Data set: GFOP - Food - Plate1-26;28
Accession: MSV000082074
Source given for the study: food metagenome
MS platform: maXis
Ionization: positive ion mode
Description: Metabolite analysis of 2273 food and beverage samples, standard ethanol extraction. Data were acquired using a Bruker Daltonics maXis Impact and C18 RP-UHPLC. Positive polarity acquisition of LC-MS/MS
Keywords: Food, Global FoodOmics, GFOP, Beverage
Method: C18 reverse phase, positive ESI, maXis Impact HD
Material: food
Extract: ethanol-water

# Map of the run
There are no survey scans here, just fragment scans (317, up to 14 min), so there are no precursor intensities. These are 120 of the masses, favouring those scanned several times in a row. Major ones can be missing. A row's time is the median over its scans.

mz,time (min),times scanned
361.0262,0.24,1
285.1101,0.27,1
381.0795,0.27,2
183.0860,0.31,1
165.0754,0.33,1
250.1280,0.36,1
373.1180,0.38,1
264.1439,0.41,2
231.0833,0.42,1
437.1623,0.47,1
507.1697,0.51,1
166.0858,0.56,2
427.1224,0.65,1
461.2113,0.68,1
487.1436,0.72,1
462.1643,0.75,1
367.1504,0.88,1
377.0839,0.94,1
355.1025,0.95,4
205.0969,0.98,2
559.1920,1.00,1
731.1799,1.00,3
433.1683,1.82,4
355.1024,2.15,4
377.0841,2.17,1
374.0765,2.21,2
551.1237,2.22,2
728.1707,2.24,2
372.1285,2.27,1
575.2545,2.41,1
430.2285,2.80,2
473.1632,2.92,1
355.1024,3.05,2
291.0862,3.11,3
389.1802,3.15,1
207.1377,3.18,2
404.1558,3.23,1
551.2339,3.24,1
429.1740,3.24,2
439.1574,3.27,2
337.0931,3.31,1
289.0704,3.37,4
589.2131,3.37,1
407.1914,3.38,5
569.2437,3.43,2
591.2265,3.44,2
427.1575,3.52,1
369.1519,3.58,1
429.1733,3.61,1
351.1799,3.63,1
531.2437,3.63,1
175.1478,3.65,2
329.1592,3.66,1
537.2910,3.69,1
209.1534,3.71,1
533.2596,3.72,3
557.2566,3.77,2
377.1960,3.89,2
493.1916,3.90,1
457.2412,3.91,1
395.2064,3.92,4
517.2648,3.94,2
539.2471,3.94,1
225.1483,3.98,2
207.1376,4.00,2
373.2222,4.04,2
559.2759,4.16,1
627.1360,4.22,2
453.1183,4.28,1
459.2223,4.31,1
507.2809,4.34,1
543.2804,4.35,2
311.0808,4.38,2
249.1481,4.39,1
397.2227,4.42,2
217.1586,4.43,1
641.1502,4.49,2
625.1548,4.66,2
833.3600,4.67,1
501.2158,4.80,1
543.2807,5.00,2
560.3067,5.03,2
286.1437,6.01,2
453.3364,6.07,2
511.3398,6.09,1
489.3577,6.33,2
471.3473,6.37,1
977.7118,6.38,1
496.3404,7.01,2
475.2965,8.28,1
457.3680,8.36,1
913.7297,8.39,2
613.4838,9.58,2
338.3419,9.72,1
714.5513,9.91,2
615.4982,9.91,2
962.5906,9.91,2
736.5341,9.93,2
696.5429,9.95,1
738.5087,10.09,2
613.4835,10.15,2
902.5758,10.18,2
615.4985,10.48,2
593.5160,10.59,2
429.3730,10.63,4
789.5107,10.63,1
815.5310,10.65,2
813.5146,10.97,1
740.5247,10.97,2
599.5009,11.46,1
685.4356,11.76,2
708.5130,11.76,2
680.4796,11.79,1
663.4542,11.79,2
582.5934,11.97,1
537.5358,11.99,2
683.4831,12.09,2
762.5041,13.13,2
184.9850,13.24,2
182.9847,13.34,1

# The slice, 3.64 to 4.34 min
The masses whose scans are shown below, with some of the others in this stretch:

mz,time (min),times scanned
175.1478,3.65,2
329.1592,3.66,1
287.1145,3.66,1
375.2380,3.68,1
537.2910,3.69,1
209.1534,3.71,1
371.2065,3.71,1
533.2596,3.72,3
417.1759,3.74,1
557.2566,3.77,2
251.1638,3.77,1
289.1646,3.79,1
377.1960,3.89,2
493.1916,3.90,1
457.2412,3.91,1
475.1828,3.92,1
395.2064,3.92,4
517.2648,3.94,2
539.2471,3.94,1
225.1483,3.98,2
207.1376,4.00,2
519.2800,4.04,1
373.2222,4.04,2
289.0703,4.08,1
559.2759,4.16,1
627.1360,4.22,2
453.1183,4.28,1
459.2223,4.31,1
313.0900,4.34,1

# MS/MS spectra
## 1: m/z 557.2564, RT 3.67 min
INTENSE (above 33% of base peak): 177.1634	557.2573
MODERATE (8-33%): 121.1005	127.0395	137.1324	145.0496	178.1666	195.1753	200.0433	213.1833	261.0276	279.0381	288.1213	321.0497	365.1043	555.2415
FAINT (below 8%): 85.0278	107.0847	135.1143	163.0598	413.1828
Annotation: Tentative composition C25H42NaO12+.
Fragment ions:
- m/z 85.0278 C4H5O2+
- m/z 107.0847 C8H11+
- m/z 121.1005 C9H13+
- m/z 127.0395 C6H7O3+
- m/z 137.1324 C10H17+
- m/z 145.0496 C6H9O4+
- m/z 163.0598 C6H11O5+
- m/z 177.1634 C13H21+
- m/z 365.1043 C12H22NaO11+
- m/z 557.2573 C25H42NaO12+ precursor

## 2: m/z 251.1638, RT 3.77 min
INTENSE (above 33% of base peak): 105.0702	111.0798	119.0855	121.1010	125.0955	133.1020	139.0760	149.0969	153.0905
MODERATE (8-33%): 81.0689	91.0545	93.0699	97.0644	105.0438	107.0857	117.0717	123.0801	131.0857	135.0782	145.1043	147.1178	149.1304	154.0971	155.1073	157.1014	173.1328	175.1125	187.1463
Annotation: Likely formula C15H22O3 ([M+H]+, ion C15H23O3+).
Chance of each structure for C15H22O3 [M+H]+:
- 2-cis,4-trans-xanthoxin, CC(C=CC12OC1(C)CC(O)CC2(C)C)=CC=O: 24%
- CC(C=CO)=CCC1(O)C(C)=CC(=O)CC1(C)C: 4%
- other: 72%
Fragment ions:
- m/z 81.0689 C6H9+
- m/z 91.0545 C7H7+
- m/z 93.0699 C7H9+
- m/z 97.0644 C6H9O+
- m/z 105.0702 C8H9+
- m/z 107.0857 C8H11+
- m/z 111.0798 C7H11O+
- m/z 119.0855 C9H11+
- m/z 121.1010 C9H13+
- m/z 123.0801 C8H11O+
- m/z 125.0955 C8H13O+
- m/z 131.0857 C10H11+
- m/z 139.0760 C8H11O2+
- m/z 153.0905 C9H13O2+ loss of C6H10O
- m/z 155.1073 C9H15O2+ loss of C6H8O
- m/z 157.1014 C12H13+
- m/z 173.1328 C13H17+ loss of C2H6O3

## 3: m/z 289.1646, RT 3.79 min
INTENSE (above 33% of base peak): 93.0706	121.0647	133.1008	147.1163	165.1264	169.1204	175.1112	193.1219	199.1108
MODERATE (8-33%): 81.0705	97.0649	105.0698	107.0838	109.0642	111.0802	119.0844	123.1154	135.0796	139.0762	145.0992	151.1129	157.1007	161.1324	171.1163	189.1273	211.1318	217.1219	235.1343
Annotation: Likely formula C14H24O6 ([M+H]+, ion C14H25O6+).
Chance of each structure for C14H24O6 [M+H]+:
- 3,10-dihydroxy-4,9-dimethyldodec-6-enedioic acid, CC(CC=CCC(C)C(O)CC(=O)O)C(O)CC(=O)O: 48%
- other: 52%
Fragment ions:
- m/z 81.0705 C6H9+
- m/z 93.0706 C7H9+
- m/z 97.0649 C6H9O+
- m/z 105.0698 C8H9+
- m/z 109.0642 C7H9O+
- m/z 111.0802 C7H11O+
- m/z 119.0844 C9H11+
- m/z 121.0647 C8H9O+
- m/z 133.1008 C10H13+
- m/z 135.0796 C9H11O+
- m/z 147.1163 C11H15+
- m/z 157.1007 C12H13+
- m/z 161.1324 C12H17+
- m/z 165.1264 C11H17O+
- m/z 171.1163 C13H15+
- m/z 175.1112 C12H15O+
- m/z 189.1273 C13H17O+
- m/z 193.1219 C12H17O2+
- m/z 199.1108 C14H15O+
- m/z 211.1318 C12H19O3+ loss of C2H6O3
- m/z 217.1219 C14H17O2+

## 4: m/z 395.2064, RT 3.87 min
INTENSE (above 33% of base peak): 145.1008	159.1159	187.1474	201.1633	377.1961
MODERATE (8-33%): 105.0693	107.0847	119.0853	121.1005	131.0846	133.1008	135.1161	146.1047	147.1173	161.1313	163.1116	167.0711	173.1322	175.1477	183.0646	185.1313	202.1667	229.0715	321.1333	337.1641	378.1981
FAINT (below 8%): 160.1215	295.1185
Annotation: Tentative composition C21H31O7+.
Fragment ions:
- m/z 105.0693 C8H9+
- m/z 107.0847 C8H11+
- m/z 119.0853 C9H11+
- m/z 121.1005 C9H13+
- m/z 131.0846 C10H11+
- m/z 133.1008 C10H13+
- m/z 135.1161 C10H15+
- m/z 145.1008 C11H13+
- m/z 147.1173 C11H15+
- m/z 159.1159 C12H15+
- m/z 161.1313 C12H17+
- m/z 163.1116 C11H15O+
- m/z 173.1322 C13H17+
- m/z 175.1477 C13H19+
- m/z 183.0646 C9H11O4+
- m/z 185.1313 C14H17+
- m/z 187.1474 C14H19+
- m/z 201.1633 C15H21+
- m/z 321.1333 C17H21O6+ loss of C4H10O
- m/z 337.1641 C18H25O6+ loss of C3H6O
- m/z 377.1961 C21H29O6+ loss of H2O

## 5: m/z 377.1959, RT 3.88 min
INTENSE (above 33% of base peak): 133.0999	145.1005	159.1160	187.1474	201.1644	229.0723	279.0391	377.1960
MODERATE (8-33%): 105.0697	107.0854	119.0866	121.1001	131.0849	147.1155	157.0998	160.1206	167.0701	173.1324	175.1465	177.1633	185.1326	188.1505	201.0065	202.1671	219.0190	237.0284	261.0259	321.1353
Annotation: Tentative composition C21H29O6+. This ion alone may not settle the call.

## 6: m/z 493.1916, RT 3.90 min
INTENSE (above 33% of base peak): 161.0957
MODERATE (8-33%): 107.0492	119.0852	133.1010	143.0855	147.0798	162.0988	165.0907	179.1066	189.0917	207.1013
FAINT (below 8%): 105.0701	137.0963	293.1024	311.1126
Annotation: Likely formula C21H32O13 ([M+H]+, ion C21H33O13+).
Fragment ions:
- m/z 105.0701 C8H9+
- m/z 107.0492 C7H7O+
- m/z 119.0852 C9H11+
- m/z 133.1010 C10H13+
- m/z 137.0963 C9H13O+
- m/z 143.0855 C11H11+
- m/z 147.0798 C10H11O+
- m/z 161.0957 C11H13O+
- m/z 165.0907 C10H13O2+
- m/z 179.1066 C11H15O2+
- m/z 207.1013 C12H15O3+
- m/z 311.1126 C15H19O7+

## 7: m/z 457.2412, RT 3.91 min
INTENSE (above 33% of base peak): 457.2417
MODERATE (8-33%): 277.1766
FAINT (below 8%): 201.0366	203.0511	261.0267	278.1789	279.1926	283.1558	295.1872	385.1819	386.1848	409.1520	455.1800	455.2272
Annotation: Precursor loses C6H10O5 to 295.1872, C6H12O6 to 277.1766.

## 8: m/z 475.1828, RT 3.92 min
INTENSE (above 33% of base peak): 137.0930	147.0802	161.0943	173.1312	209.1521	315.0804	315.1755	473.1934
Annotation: Tentative composition C21H31O12+. This ion alone may not settle the call. Much of the strong signal is not assigned to this ion.

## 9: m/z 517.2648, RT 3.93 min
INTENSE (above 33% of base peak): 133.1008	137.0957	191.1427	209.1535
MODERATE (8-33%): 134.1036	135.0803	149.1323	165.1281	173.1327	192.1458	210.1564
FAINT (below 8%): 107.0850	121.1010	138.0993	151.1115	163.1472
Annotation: Tentatively Gusanlungionoside A, CC1=CC(=O)CC(C)(C)C1C=CC(C)OC1OC(CO)C(O)C(O)C1OC1OC(C)C(O)C(O)C1O or a related isomer (C25H40O11, [M+H]+). Likely class: Fatty Acyls.
Fragment ions:
- m/z 107.0850 C8H11+
- m/z 121.1010 C9H13+
- m/z 133.1008 C10H13+
- m/z 135.0803 C9H11O+
- m/z 137.0957 C9H13O+
- m/z 149.1323 C11H17+
- m/z 151.1115 C10H15O+
- m/z 163.1472 C12H19+
- m/z 173.1327 C13H17+
- m/z 191.1427 C13H19O+
- m/z 209.1535 C13H21O2+

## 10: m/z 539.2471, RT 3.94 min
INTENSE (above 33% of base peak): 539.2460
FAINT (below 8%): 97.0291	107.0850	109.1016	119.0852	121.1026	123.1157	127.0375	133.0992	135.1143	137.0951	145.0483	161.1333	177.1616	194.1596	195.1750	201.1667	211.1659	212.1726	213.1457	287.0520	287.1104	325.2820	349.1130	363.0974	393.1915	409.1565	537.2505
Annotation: Appears at about the same time as scan 9, and the two masses fit one molecule, C25H40O11, as [M+H]+ there and [M+Na]+ here. The ion is then C25H40NaO11+.
Fragment ions:
- m/z 97.0291 C5H5O2+
- m/z 107.0850 C8H11+
- m/z 109.1016 C8H13+
- m/z 119.0852 C9H11+
- m/z 123.1157 C9H15+
- m/z 137.0951 C9H13O+
- m/z 145.0483 C6H9O4+
- m/z 211.1659 C11H24NaO2+
- m/z 213.1457 C10H22NaO3+
- m/z 349.1130 C14H21O10+
- m/z 393.1915 C21H29O7+
- m/z 539.2460 C25H40NaO11+ precursor

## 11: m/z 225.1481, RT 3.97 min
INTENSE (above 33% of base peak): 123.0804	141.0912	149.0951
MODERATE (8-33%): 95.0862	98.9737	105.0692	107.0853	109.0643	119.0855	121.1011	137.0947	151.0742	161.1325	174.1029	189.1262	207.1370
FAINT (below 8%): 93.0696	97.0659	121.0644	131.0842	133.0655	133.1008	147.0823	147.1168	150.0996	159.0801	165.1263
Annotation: Likely formula C13H20O3 ([M+H]+, ion C13H21O3+).
Fragment ions:
- m/z 93.0696 C7H9+
- m/z 95.0862 C7H11+
- m/z 105.0692 C8H9+
- m/z 107.0853 C8H11+
- m/z 109.0643 C7H9O+
- m/z 119.0855 C9H11+
- m/z 121.0644 C8H9O+
- m/z 121.1011 C9H13+
- m/z 123.0804 C8H11O+
- m/z 131.0842 C10H11+
- m/z 133.1008 C10H13+ loss of C3H8O3
- m/z 141.0912 C8H13O2+ loss of C5H8O
- m/z 147.1168 C11H15+ loss of C2H6O3
- m/z 149.0951 C10H13O+ loss of C3H8O2
- m/z 151.0742 C9H11O2+ loss of C4H10O
- m/z 159.0801 C11H11O+
- m/z 161.1325 C12H17+ loss of CH2O2 + H2O
- m/z 165.1263 C11H17O+ loss of C2H4O2
- m/z 189.1262 C13H17O+ loss of 2 H2O
- m/z 207.1370 C13H19O2+ loss of H2O

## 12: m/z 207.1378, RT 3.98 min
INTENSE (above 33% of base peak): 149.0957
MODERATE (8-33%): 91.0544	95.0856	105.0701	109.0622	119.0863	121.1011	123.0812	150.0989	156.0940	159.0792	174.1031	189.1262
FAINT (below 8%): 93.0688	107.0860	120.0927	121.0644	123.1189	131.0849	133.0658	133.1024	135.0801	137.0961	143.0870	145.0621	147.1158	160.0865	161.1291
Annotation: Comes out with scan 11, and the two masses fit one molecule, C13H20O3, as [M+H]+ there and [M+H-H2O]+ here. So this ion is probably C13H19O2+.
Fragment ions:
- m/z 91.0544 C7H7+
- m/z 93.0688 C7H9+
- m/z 95.0856 C7H11+
- m/z 105.0701 C8H9+
- m/z 107.0860 C8H11+
- m/z 121.0644 C8H9O+ loss of C5H10O
- m/z 121.1011 C9H13+ loss of C4H6O2
- m/z 131.0849 C10H11+ loss of C3H8O2
- m/z 135.0801 C9H11O+ loss of C4H8O
- m/z 137.0961 C9H13O+ loss of C4H6O
- m/z 147.1158 C11H15+ loss of C2H4O2
- m/z 149.0957 C10H13O+ loss of C3H6O
- m/z 159.0792 C11H11O+
- m/z 174.1031 C12H14O+•
- m/z 189.1262 C13H17O+ loss of H2O

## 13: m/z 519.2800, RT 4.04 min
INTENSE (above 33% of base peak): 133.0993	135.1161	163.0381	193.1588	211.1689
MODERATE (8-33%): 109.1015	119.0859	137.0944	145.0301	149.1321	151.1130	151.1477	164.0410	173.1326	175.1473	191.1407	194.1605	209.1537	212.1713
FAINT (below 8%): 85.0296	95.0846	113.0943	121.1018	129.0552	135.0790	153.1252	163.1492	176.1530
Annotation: Likely formula C25H42O11 ([M+H]+, ion C25H43O11+). Likely class: Fatty Acyls.
Chance of each structure for C25H42O11 [M+H]+:
- Gusanlungionoside D, CC1=CC(=O)CC(C)(C)C1CCC(C)OC1OC(CO)C(O)C(O)C1OC1OC(C)C(O)C(O)C1O: 15%
- Blumenol C O-[rhamnosyl-(1->6)-glucoside], CC1=CC(=O)CC(C)(C)C1CCC(C)OC1OC(COC2OC(C)C(O)C(O)C2O)C(O)C(O)C1O: 14%
- CC1=CC(=O)CC(C)(C)C1CCC(C)OC1OC(CO)C(OC2OC(C)C(O)C(O)C2O)C(O)C1O (in silico): 3%
- other: 68%
Fragment ions:
- m/z 95.0846 C7H11+
- m/z 109.1015 C8H13+
- m/z 119.0859 C9H11+
- m/z 121.1018 C9H13+
- m/z 129.0552 C6H9O3+
- m/z 135.1161 C10H15+
- m/z 149.1321 C11H17+
- m/z 151.1477 C11H19+
- m/z 163.0381 C9H7O3+
- m/z 173.1326 C13H17+
- m/z 175.1473 C13H19+
- m/z 193.1588 C13H21O+
- m/z 209.1537 C13H21O2+
- m/z 211.1689 C13H23O2+

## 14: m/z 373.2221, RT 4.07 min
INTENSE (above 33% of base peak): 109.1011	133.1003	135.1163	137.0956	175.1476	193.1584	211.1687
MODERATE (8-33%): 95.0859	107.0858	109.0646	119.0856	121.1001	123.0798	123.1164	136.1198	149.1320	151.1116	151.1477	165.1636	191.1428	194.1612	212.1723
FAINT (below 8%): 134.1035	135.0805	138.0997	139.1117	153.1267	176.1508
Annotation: C19H32O7, [M+H]+, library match (level 2). SMILES CC1=C(CCC(C)OC2OC(CO)C(O)C(O)C2O)C(C)(C)CC(=O)C1 Stereochemistry is not determined.
Fragment ions:
- m/z 95.0859 C7H11+
- m/z 107.0858 C8H11+
- m/z 109.0646 C7H9O+
- m/z 109.1011 C8H13+
- m/z 119.0856 C9H11+
- m/z 121.1001 C9H13+
- m/z 123.0798 C8H11O+
- m/z 123.1164 C9H15+
- m/z 133.1003 C10H13+
- m/z 135.1163 C10H15+
- m/z 137.0956 C9H13O+
- m/z 139.1117 C9H15O+
- m/z 149.1320 C11H17+
- m/z 151.1116 C10H15O+
- m/z 151.1477 C11H19+
- m/z 153.1267 C10H17O+
- m/z 165.1636 C12H21+
- m/z 175.1476 C13H19+
- m/z 193.1584 C13H21O+
- m/z 211.1687 C13H23O2+

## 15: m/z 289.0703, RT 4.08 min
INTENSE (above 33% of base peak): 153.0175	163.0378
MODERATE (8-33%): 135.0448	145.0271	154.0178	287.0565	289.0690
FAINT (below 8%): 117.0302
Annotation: C15H12O6, seen as [M+H]+. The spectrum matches Eriodictyol, O=C1CC(c2ccc(O)c(O)c2)Oc2cc(O)cc(O)c21 (MSI level 2). Could also be O=C1c2cc(O)cc(O)c2OCC1c1ccc(O)c(O)c1.
Fragment ions:
- m/z 153.0175 C7H5O4+
- m/z 163.0378 C9H7O3+
- m/z 289.0690 C15H13O6+ precursor

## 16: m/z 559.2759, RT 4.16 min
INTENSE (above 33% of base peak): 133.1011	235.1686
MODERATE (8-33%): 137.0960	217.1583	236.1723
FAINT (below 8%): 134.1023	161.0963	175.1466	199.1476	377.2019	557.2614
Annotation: Tentative composition C27H43O12+. Likely class: Prenol lipids.
Chance of each structure for C27H42O12 [M+H]+:
- Cc1c(C)c2c(c(C)c1O)CCC(C)(COC1OC(COC3OC(CO)C(O)C(O)C3O)C(O)C(O)C1O)C2: 15%
- other: 85%
Fragment ions:
- m/z 133.1011 C10H13+
- m/z 137.0960 C9H13O+
- m/z 161.0963 C11H13O+
- m/z 199.1476 C15H19+
- m/z 217.1583 C15H21O+
- m/z 235.1686 C15H23O2+

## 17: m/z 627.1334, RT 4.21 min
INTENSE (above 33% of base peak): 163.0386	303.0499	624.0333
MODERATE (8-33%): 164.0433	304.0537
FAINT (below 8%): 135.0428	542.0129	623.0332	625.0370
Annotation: Likely formula C30H26O15 ([M+H]+, ion C30H27O15+). This scan alone may not settle the call.
Fragment ions:
- m/z 135.0428 C8H7O2+
- m/z 163.0386 C9H7O3+
- m/z 303.0499 C15H11O7+

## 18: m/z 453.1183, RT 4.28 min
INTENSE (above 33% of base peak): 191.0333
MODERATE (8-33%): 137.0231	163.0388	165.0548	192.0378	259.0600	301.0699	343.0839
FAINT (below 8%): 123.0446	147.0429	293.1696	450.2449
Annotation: Tentatively Cinchonain-Ib, O=C1CC(c2ccc(O)c(O)c2)c2c(cc(O)c3c2OC(c2ccc(O)c(O)c2)C(O)C3)O1 (C24H20O9, [M+H]+). Likely class: Flavonoids.
Chance of each structure for C24H20O9 [M+H]+:
- Cinchonain-Ib, O=C1CC(c2ccc(O)c(O)c2)c2c(cc(O)c3c2OC(c2ccc(O)c(O)c2)C(O)C3)O1: 64%
- cinchonain Id, O=C1CC(c2ccc(O)c(O)c2)c2c(O)cc3c(c2O1)CC(O)C(c1ccc(O)c(O)c1)O3: 5%
- O=C1CC(c2ccc(O)c(O)c2)c2c(cc3c(c2O)CC(O)C(c2ccc(O)c(O)c2)O3)O1: 4%
- other: 27%
Fragment ions:
- m/z 123.0446 C7H7O2+
- m/z 137.0231 C7H5O3+
- m/z 147.0429 C9H7O2+
- m/z 163.0388 C9H7O3+
- m/z 165.0548 C9H9O3+
- m/z 191.0333 C10H7O4+
- m/z 259.0600 C14H11O5+
- m/z 301.0699 C16H13O6+

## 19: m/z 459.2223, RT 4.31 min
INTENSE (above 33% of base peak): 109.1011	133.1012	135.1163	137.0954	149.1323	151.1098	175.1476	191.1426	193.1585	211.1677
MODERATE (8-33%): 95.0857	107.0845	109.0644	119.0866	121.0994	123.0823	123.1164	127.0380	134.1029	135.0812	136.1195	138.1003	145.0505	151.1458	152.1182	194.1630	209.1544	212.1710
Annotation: Tentatively CC1=CC(=O)CC(C)(C)C1CCC(C)OC1OC(COC(=O)CC(=O)O)C(O)C(O)C1O or a related isomer (C22H34O10, [M+H]+). Likely class: Fatty Acyls.
Fragment ions:
- m/z 95.0857 C7H11+
- m/z 107.0845 C8H11+
- m/z 109.0644 C7H9O+
- m/z 109.1011 C8H13+
- m/z 123.1164 C9H15+
- m/z 127.0380 C6H7O3+
- m/z 133.1012 C10H13+
- m/z 135.1163 C10H15+
- m/z 137.0954 C9H13O+
- m/z 149.1323 C11H17+
- m/z 175.1476 C13H19+
- m/z 191.1426 C13H19O+
- m/z 193.1585 C13H21O+
- m/z 211.1677 C13H23O2+

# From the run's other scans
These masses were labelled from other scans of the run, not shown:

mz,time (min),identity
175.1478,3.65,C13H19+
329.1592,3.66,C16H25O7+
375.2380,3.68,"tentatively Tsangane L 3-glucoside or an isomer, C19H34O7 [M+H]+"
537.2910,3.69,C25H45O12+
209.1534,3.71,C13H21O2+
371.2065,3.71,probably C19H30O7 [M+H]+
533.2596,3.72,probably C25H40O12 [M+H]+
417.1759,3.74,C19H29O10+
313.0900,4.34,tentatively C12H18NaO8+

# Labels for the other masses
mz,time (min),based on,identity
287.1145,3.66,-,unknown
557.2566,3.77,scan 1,tentatively C25H42NaO12+
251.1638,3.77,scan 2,probably C15H22O3 [M+H]+
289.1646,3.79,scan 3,probably C14H24O6 [M+H]+
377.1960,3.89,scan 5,tentatively C21H29O6+
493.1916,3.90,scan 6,probably C21H32O13 [M+H]+
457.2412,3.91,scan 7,unknown
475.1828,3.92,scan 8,tentatively C21H31O12+ (the spectrum may be mixed)
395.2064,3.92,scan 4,tentatively C21H31O7+
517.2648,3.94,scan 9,"tentatively Gusanlungionoside A or an isomer, C25H40O11 [M+H]+"
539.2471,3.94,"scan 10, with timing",probably [M+Na]+ of the molecule that gives 517.2648 (tentatively Gusanlungionoside A or an isomer)
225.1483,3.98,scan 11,probably C13H20O3 [M+H]+
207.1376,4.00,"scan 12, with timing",probably [M+H-H2O]+ of the molecule that gives 225.1483 (C13H20O3)
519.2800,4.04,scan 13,probably C25H42O11 [M+H]+
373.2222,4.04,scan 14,"putatively CC1=C(CCC(C)OC2OC(CO)C(O)C(O)C2O)C(C)(C)CC(=O)C1 or an isomer, C19H32O7 [M+H]+"
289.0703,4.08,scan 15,"putatively Eriodictyol or an isomer, C15H12O6 [M+H]+"
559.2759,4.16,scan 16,tentatively C27H43O12+
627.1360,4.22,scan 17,probably C30H26O15 [M+H]+
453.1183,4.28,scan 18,"tentatively Cinchonain-Ib, C24H20O9 [M+H]+"
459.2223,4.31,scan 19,"tentatively CC1=CC(=O)CC(C)(C)C1CCC(C)OC1OC(COC(=O)CC(=O)O)C(O)C(O)C1O or an isomer, C22H34O10 [M+H]+"

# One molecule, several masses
- At 3.94 min, 2 masses probably come from one molecule, tentatively Gusanlungionoside A or an isomer (C25H40O11): 517.2648 [M+H]+ and 539.2471 [M+Na]+.
- At 3.98 min, 2 masses probably come from one molecule, C13H20O3: 225.1483 [M+H]+ and 207.1376 [M+H-H2O]+.